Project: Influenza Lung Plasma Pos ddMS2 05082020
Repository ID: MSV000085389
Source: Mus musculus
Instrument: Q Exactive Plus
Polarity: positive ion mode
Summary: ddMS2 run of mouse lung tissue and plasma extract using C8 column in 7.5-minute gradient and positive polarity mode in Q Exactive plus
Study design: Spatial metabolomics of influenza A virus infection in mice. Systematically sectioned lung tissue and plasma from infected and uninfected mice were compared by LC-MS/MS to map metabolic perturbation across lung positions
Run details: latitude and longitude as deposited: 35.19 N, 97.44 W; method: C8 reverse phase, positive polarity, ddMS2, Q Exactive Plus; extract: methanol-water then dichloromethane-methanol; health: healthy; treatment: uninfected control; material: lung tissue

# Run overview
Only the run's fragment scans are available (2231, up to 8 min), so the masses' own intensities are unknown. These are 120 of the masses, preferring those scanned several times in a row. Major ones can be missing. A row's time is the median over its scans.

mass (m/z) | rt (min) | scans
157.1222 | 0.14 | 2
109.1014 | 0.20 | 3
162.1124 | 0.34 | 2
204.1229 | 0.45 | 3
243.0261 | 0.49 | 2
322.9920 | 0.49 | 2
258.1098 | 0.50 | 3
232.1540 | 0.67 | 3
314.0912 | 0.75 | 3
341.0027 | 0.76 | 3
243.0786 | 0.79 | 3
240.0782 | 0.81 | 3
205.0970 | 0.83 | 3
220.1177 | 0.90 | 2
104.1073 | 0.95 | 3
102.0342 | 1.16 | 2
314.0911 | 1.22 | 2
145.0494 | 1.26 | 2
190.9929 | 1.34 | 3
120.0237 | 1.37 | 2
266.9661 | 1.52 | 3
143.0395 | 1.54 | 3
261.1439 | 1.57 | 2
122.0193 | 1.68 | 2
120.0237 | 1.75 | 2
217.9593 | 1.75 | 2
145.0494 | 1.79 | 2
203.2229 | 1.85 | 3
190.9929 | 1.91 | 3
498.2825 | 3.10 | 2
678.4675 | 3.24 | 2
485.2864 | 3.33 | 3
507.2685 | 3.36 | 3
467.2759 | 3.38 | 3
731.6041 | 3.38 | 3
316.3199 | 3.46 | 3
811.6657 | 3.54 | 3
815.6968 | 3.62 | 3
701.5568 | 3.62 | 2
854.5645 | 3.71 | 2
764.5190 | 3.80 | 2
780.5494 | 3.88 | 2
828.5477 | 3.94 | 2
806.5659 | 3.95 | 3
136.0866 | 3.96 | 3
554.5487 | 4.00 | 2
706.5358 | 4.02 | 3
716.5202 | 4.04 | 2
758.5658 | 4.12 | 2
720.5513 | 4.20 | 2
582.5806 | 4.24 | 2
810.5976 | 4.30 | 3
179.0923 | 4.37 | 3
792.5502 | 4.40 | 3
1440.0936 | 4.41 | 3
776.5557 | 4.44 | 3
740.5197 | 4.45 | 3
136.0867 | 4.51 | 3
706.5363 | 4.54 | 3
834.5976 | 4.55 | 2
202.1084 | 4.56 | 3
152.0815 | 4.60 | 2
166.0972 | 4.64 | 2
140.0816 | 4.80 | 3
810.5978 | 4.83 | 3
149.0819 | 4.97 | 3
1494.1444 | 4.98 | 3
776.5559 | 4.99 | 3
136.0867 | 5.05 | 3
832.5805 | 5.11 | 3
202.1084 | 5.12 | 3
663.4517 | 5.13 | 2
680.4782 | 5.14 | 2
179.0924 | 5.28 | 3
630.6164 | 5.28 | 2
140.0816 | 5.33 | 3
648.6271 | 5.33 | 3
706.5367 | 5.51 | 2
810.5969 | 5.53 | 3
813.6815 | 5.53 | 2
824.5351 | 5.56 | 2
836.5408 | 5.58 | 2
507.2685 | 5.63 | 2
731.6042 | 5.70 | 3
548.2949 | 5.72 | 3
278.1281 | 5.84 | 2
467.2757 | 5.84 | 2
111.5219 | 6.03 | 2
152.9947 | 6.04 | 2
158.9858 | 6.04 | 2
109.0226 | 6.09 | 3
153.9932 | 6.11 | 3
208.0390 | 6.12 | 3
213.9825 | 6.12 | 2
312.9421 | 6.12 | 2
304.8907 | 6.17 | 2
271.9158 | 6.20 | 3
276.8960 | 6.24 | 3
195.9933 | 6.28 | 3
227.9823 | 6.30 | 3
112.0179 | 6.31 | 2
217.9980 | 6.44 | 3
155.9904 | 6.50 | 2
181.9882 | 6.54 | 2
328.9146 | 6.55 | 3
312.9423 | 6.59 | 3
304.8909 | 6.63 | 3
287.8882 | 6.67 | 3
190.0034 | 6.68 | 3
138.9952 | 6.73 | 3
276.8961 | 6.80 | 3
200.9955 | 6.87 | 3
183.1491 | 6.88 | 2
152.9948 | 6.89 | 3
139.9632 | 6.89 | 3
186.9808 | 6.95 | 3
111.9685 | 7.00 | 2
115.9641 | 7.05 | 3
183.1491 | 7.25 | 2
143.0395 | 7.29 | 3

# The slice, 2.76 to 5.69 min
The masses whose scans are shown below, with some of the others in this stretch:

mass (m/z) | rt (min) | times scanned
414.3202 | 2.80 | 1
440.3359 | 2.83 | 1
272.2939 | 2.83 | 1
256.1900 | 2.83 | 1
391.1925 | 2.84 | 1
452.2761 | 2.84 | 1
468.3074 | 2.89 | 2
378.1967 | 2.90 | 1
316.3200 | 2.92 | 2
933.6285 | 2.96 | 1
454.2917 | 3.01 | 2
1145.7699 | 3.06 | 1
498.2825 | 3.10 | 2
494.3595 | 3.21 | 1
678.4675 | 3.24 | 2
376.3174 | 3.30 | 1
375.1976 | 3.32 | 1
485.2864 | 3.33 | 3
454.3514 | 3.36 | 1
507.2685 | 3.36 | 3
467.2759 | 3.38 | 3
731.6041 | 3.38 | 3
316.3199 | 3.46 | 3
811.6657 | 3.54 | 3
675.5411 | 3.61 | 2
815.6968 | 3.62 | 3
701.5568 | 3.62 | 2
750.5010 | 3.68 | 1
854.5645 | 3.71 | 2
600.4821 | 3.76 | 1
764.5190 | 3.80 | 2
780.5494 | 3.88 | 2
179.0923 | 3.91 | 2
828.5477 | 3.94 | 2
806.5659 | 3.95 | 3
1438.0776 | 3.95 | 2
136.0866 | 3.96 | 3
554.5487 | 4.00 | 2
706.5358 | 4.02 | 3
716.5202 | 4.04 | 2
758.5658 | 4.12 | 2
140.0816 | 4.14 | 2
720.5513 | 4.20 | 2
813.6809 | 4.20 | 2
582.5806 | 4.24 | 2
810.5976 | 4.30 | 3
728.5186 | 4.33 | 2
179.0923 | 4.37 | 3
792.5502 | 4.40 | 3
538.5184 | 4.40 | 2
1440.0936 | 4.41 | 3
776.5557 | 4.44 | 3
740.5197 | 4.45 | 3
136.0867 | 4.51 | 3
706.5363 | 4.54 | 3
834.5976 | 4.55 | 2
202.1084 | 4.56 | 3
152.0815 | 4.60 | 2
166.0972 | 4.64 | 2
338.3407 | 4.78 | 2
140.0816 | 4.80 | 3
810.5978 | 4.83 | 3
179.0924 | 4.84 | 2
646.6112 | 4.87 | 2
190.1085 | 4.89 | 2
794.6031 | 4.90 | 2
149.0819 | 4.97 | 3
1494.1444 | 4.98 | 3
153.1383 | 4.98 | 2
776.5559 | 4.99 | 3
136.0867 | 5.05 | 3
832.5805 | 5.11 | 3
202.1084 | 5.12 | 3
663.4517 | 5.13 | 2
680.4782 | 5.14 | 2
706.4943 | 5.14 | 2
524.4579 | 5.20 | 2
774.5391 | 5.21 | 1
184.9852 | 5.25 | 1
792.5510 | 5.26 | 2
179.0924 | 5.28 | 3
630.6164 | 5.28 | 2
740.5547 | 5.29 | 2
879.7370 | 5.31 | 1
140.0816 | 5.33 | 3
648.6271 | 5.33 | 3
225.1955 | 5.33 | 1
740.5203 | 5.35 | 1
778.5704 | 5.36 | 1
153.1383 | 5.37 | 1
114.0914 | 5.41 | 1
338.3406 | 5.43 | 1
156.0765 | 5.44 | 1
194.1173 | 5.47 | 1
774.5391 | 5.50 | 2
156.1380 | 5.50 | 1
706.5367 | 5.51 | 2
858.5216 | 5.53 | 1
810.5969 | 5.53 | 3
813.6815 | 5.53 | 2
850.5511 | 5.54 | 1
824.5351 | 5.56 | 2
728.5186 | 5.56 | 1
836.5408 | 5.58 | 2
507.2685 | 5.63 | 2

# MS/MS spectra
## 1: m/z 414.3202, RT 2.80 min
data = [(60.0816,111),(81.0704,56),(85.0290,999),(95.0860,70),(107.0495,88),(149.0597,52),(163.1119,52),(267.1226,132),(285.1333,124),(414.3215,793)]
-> Fragment formulas: 107.0495 C7H7O+, 95.0860 C7H11+, 85.0290 C4H5O2+, 60.0816 C3H10N+. Level 3: CAR 16:1;O | C23H43NO5 | [M+H]+. The places of the oxygens and of any double bond are not determined.

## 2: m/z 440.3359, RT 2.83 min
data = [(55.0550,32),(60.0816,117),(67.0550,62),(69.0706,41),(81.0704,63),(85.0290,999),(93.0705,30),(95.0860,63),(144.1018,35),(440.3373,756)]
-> Fragment formulas: 85.0290 C4H5O2+, 81.0704 C6H9+, 60.0816 C3H10N+. acylcarnitine; CAR 18:2;O; C25H45NO5; [M+H]+. Only the carbons, unsaturation and extra oxygens of the chain are known.

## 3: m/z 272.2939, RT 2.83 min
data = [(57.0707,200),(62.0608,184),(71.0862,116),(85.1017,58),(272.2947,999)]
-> Fragment formulas: 85.1017 C6H13+, 71.0862 C5H11+, 62.0608 C2H8NO+, 57.0707 C4H9+. Likely formula C17H37NO ([M+H]+, ion C17H38NO+).
Chance of each structure for C17H37NO [M+H]+: CCCCCCCCCCCCCC(C)NCCO (in silico) 12% | 2-pentadecoxyethanamine, CCCCCCCCCCCCCCCOCCN 10% | not listed 78%

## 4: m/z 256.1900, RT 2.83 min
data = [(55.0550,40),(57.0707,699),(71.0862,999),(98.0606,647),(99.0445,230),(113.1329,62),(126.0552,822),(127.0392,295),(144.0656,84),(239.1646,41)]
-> Composition C14H26NO3+; not identified further.

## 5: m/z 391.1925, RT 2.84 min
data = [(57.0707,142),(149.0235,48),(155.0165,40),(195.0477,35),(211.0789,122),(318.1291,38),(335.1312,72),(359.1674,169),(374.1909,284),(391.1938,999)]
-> Formula candidates: C22H31O4S+ 0.34. Precursor loses CH4O to 359.1674, C4H8 to 335.1312. Low-mass fragments fit 57.0707 C4H9+.

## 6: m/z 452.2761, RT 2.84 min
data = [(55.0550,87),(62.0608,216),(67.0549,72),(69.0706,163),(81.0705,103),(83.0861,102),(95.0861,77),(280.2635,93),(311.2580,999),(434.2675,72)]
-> Comes out with scan 1, and together they fit one molecule, C23H43NO5, as [M+H]+ there and [M+K]+ here. From this scan alone: lysophosphatidylethanolamine; LPE 16:1; C21H42NO7P; [M+H]+. Double-bond position and branching are not determined.

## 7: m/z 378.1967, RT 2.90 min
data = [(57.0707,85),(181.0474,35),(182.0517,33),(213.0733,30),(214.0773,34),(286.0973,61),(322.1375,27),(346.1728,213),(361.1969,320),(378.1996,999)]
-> Precursor loses CH4O to 346.1728. Low-mass fragments fit 57.0707 C4H9+.

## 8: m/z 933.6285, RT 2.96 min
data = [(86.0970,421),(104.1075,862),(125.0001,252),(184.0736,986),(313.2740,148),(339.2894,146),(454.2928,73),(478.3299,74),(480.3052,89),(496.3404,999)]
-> Low-mass fragments fit 104.1075 C5H14NO+, 86.0970 C5H12N+. Often a marker: 104.1075 (choline); isomers are possible.

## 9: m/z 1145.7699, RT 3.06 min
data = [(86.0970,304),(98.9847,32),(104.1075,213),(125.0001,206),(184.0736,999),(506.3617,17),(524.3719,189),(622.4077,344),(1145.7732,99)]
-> Low-mass fragments fit 104.1075 C5H14NO+, 86.0970 C5H12N+. Often a marker: 104.1075 (choline); isomers are possible.

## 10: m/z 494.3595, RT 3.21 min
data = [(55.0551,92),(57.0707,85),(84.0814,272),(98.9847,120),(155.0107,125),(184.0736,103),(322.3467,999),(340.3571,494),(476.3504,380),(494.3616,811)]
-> Probably LPE O-20:1, C25H52NO6P, as [M+H]+.

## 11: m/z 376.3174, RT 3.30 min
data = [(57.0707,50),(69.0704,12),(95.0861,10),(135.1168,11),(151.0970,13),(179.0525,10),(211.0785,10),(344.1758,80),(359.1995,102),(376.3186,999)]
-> Tentative composition C22H43NNaO2+. Another ion of the same compound would help confirm this.

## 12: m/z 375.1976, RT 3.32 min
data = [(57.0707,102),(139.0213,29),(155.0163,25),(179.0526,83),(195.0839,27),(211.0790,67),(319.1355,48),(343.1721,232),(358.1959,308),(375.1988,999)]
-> Likely iron adduct ion: FeC18H38NOCl+.

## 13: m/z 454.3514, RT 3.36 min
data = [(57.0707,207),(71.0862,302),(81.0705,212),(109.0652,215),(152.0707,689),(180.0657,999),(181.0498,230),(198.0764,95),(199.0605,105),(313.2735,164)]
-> Assigned ions: 181.0498 C9H9O4+, 180.0657 C9H10NO3+, 152.0707 C8H10NO2+, 71.0862 C5H11+. Tentative composition C26H48NO5+.

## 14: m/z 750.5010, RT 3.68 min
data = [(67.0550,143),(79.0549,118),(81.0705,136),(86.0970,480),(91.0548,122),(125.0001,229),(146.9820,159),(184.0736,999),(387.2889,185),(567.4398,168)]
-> Tentative composition C42H73NO8P+.

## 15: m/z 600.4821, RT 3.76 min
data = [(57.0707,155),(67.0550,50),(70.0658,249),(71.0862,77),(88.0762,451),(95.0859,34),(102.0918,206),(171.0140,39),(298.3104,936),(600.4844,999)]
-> Formula candidates: C34H66NO7+ 0.85. Low-mass fragments fit 102.0918 C5H12NO+, 88.0762 C4H10NO+, 71.0862 C5H11+, 70.0658 C4H8N+, 57.0707 C4H9+. Often a marker: 70.0658 (proline immonium); isomers are possible.

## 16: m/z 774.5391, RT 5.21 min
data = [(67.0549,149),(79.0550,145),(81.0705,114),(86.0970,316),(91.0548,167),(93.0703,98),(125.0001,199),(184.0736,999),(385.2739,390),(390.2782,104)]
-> Tentative composition C45H77NO7P+. Class: Glycerophospholipids. A better scan would help confirm this.

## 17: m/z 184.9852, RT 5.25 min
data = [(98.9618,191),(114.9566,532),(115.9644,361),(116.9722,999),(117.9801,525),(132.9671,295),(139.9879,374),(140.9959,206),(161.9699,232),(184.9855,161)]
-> Reads as inorganic or metal-containing ion.

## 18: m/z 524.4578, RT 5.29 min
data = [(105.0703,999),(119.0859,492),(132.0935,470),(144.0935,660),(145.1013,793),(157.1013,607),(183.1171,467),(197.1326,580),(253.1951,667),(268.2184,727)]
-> Formula candidates: C32H63NO2P+ 0.12. Low-mass fragments fit 157.1013 C12H13+, 145.1013 C11H13+, 119.0859 C9H11+, 105.0703 C8H9+.

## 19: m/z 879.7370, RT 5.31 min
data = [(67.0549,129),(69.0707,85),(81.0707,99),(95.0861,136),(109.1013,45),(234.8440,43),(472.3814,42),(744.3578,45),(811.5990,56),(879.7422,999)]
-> Tentatively the lipid HexCer 46:4;O2 (C52H95NO8, [M+NH4]+).

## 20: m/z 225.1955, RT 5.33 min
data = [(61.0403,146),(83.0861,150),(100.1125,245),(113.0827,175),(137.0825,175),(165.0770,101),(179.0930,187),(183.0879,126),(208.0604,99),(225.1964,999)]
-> C13H24N2O, seen as [M+H]+; assigned to Dicyclohexylurea, O=C(NC1CCCCC1)NC1CCCCC1.

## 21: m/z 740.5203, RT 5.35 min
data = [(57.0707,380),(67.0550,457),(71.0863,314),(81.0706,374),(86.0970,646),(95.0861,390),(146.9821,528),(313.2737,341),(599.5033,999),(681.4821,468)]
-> Fragments: 599.5033 C39H67O4+, 86.0970 C5H12N+. Probably PE 36:4, C41H74NO8P, as [M+H]+.

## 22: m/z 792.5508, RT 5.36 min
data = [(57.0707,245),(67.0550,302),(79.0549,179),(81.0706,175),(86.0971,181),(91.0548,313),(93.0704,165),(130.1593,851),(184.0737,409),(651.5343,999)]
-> Tentative composition C45H79NO8P+.

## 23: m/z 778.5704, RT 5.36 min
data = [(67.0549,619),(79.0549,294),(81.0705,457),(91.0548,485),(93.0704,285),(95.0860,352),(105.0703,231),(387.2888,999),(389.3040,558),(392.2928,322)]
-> Peaks explained: 95.0860 C7H11+, 91.0548 C7H7+, 81.0705 C6H9+, 67.0549 C5H7+. Composition C45H81NO7P+; not identified further. Class: Glycerophospholipids.

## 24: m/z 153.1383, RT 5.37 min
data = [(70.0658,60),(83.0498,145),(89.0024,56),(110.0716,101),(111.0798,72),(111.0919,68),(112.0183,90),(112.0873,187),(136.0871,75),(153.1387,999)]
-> Tentative composition C9H17N2+. A better scan would help confirm this.

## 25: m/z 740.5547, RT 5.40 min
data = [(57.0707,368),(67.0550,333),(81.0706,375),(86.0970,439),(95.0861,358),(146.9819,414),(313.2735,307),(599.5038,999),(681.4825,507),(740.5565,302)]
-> Likely formula C40H80NO7P ([M+Na]+, ion C40H80NNaO7P+).

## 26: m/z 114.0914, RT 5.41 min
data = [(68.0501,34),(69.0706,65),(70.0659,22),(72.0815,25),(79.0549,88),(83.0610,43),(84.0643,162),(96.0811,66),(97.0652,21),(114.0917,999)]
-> Assigned ions: 96.0811 C6H10N+, 79.0549 C6H7+, 69.0706 C5H9+, 68.0501 C4H6N+. Composition C6H12NO+; not identified further.

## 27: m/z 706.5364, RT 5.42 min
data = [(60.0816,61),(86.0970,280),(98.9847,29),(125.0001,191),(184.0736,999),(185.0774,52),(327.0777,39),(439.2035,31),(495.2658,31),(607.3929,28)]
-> [M+H]+ of PC 30:0, C38H76NO8P (rule-based lipid annotation).

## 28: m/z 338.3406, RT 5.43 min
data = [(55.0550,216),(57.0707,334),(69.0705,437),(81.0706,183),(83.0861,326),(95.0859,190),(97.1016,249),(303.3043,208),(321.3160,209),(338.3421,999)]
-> Likely formula C22H43NO ([M+H]+, ion C22H44NO+). A better scan would help confirm this.

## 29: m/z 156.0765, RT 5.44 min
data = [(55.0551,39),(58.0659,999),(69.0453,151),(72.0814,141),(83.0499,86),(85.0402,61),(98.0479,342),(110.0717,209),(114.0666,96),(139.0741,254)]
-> Assigned ions: 114.0666 C4H8N3O+, 110.0717 C5H8N3+, 83.0499 C5H7O+, 72.0814 C4H10N+, 69.0453 C3H5N2+, 58.0659 C3H8N+. Likely formula C6H9N3O2 ([M+H]+, ion C6H10N3O2+).
Chance of each structure for C6H9N3O2 [M+H]+: histidine, NC(Cc1c[nH]cn1)C(=O)O 36% | not listed 64%

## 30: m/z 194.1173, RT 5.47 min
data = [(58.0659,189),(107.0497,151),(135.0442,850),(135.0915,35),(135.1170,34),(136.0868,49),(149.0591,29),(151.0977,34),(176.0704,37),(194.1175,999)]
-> Likely formula C11H16NO2 ([M]+, ion C11H16NO2+).
Chance of each structure for C11H16NO2 [M]+: (4-carboxyphenyl)methyl-trimethylazanium, C[N+](C)(C)Cc1ccc(C(=O)O)cc1 57% | (3-carboxyphenyl)methyl-trimethylazanium, C[N+](C)(C)Cc1cccc(C(=O)O)c1 6% | not listed 37%

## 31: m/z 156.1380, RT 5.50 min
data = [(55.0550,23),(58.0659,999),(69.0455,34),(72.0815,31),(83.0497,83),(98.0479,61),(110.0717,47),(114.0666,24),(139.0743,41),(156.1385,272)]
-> Assigned ions: 83.0497 C5H7O+, 58.0659 C3H8N+. [M+H]+ of C9H17NO, probably Triacetonamine, CC1(C)CC(=O)CC(C)(C)N1.
Chance of each structure for C9H17NO [M+H]+: Triacetonamine, CC1(C)CC(=O)CC(C)(C)N1 86% | not listed 14%

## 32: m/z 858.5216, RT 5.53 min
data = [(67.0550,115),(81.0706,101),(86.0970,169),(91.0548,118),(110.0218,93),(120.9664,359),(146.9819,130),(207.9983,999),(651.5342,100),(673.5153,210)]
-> Probably PS 40:6, C46H78NO10P, as [M+Na]+. Another ion of the same compound would help confirm this.

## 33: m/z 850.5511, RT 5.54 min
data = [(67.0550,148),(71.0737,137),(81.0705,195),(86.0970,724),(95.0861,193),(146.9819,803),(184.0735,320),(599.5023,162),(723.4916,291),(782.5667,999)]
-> Low-mass fragments fit 95.0861 C7H11+, 86.0970 C5H12N+, 81.0705 C6H9+, 67.0550 C5H7+.

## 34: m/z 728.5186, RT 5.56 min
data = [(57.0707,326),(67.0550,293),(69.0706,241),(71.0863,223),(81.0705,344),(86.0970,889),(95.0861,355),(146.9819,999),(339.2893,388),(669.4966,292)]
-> Comes out with scan 27, and together they fit one molecule, C38H76NO8P, as [M+H]+ there and [M+Na]+ here. So this ion is probably C38H76NNaO8P+.

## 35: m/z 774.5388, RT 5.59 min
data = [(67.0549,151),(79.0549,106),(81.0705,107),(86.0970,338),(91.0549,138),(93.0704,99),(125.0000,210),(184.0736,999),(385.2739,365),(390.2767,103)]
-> Tentative composition C45H77NO7P+. A better scan would help confirm this.

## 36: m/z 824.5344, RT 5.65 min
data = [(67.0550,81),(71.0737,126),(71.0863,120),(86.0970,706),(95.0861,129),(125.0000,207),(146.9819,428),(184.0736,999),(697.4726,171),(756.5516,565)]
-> Low-mass fragments fit 95.0861 C7H11+, 86.0970 C5H12N+, 71.0863 C5H11+, 67.0550 C5H7+.

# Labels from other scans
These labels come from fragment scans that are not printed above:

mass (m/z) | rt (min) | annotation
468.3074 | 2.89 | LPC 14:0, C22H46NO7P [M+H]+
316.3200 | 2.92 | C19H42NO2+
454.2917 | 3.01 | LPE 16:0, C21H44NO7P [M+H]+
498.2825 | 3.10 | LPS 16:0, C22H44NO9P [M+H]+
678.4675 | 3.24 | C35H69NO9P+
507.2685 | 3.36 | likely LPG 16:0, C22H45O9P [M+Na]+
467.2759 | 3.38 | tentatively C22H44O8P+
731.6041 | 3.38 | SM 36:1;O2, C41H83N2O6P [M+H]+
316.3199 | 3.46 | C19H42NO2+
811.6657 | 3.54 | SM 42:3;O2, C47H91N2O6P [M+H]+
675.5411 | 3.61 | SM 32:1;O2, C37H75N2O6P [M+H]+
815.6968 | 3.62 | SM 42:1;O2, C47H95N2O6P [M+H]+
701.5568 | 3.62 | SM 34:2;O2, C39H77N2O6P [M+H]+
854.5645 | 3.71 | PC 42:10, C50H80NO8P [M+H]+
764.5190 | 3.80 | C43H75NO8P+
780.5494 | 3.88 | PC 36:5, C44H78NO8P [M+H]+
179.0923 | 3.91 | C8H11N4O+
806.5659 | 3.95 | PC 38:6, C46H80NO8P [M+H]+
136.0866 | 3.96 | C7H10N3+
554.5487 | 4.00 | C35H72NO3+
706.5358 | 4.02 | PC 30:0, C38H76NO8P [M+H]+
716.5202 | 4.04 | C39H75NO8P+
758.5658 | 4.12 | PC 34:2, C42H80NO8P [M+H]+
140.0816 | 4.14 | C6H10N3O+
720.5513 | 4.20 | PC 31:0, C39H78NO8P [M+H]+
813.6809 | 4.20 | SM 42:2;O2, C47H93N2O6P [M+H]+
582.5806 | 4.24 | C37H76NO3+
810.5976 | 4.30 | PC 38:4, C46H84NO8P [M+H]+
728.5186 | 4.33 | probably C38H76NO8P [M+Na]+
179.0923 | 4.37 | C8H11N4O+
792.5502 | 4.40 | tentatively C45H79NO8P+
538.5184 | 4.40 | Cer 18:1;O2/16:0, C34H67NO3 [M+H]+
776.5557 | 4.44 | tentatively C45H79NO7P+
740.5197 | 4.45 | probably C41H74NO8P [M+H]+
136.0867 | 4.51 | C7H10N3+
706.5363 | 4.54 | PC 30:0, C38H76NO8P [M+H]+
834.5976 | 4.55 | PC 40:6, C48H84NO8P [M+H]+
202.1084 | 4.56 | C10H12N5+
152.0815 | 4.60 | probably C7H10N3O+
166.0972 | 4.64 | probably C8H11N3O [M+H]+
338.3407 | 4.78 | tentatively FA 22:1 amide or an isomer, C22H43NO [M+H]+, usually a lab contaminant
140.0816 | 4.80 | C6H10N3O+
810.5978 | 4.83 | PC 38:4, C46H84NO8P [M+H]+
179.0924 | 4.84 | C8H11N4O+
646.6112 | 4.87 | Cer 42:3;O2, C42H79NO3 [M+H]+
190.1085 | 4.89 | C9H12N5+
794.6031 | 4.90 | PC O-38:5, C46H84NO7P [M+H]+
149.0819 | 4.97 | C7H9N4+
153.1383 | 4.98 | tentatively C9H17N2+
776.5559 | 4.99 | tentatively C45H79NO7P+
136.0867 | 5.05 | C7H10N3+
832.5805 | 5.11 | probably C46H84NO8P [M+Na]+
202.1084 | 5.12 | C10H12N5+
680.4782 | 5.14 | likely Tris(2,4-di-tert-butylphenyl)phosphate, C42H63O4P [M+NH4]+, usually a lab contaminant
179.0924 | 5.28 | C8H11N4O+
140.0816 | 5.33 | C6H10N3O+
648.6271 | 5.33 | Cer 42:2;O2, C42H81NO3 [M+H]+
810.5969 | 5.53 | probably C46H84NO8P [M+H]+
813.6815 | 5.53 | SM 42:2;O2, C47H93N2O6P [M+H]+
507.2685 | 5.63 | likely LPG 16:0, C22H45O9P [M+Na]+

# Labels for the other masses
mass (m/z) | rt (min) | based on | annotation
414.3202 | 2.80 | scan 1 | CAR 16:1;O, C23H43NO5 [M+H]+
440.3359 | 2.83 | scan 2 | CAR 18:2;O, C25H45NO5 [M+H]+
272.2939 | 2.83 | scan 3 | probably C17H37NO [M+H]+
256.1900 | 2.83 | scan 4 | C14H26NO3+
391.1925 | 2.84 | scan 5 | no label
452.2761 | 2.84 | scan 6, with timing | LPE 16:1, C21H42NO7P [M+H]+, though it may just be [M+K]+ of the molecule that gives 414.3202 (CAR 16:1;O)
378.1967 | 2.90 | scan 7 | no label
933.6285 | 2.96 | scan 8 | no label
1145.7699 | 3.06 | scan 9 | no label
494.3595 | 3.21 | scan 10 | likely LPE O-20:1, C25H52NO6P [M+H]+
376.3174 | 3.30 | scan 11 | tentatively C22H43NNaO2+
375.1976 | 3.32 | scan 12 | probably an iron adduct ion
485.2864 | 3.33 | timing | probably [M+H]+ of the molecule that gives 507.2685 (likely LPG 16:0)
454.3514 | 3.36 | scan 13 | tentatively C26H48NO5+
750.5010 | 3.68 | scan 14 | tentatively C42H73NO8P+
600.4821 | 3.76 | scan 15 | no label
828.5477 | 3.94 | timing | probably [M+Na]+ of the molecule that gives 806.5659 (PC 38:6)
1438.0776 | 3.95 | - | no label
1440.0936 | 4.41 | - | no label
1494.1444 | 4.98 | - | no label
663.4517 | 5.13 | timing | probably [M+H]+ of the molecule that gives 680.4782 (likely Tris(2,4-di-tert-butylphenyl)phosphate), usually a lab contaminant
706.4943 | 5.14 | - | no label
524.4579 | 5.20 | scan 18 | no label
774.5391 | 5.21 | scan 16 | tentatively C45H77NO7P+
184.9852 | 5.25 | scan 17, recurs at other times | probably an inorganic or metal-containing ion (perhaps background, or a peak's tail)
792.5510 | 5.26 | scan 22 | tentatively C45H79NO8P+
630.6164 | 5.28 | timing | probably [M+H-H2O]+ of the molecule that gives 648.6271 (Cer 42:2;O2)
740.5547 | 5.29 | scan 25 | probably C40H80NO7P [M+Na]+
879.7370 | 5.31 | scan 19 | tentatively HexCer 46:4;O2, C52H95NO8 [M+NH4]+
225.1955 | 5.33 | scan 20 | likely Dicyclohexylurea, C13H24N2O [M+H]+, usually a lab contaminant
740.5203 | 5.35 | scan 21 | likely PE 36:4, C41H74NO8P [M+H]+
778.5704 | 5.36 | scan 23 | C45H81NO7P+
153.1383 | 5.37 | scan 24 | tentatively C9H17N2+
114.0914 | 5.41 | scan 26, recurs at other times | C6H12NO+ (perhaps background, or a peak's tail)
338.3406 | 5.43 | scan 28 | probably C22H43NO [M+H]+
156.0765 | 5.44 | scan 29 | probably C6H9N3O2 [M+H]+
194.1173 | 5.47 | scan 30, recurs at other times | probably C11H16NO2 [M]+ (perhaps background, or a peak's tail)
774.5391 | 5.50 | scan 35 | tentatively C45H77NO7P+
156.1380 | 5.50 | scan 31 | likely Triacetonamine, C9H17NO [M+H]+, usually a lab contaminant
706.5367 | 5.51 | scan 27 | PC 30:0, C38H76NO8P [M+H]+
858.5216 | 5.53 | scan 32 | likely PS 40:6, C46H78NO10P [M+Na]+
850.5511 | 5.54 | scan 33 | no label
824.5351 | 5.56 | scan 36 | no label
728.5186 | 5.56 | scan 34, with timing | probably [M+Na]+ of the molecule that gives 706.5367 (PC 30:0)
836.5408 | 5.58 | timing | probably [M+H]+ of the molecule that gives 858.5216 (likely PS 40:6)

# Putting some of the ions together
- At 3.36 min, 2 masses probably come from one molecule, likely LPG 16:0 (C22H45O9P): 507.2685 [M+Na]+ and 485.2864 [M+H]+.
- At 3.95 min, 2 masses probably come from one molecule, PC 38:6 (C46H80NO8P): 806.5659 [M+H]+ and 828.5477 [M+Na]+.
- At 5.14 min, 2 masses probably come from one molecule, likely Tris(2,4-di-tert-butylphenyl)phosphate (C42H63O4P), usually a lab contaminant: 680.4782 [M+NH4]+ and 663.4517 [M+H]+.
- At 5.33 min, 2 masses probably come from one molecule, Cer 42:2;O2 (C42H81NO3): 648.6271 [M+H]+ and 630.6164 [M+H-H2O]+.
- At 5.51 min, 2 masses probably come from one molecule, PC 30:0 (C38H76NO8P): 706.5367 [M+H]+ and 728.5186 [M+Na]+.
- At 5.53 min, 2 masses probably come from one molecule, likely PS 40:6 (C46H78NO10P): 858.5216 [M+Na]+ and 836.5408 [M+H]+.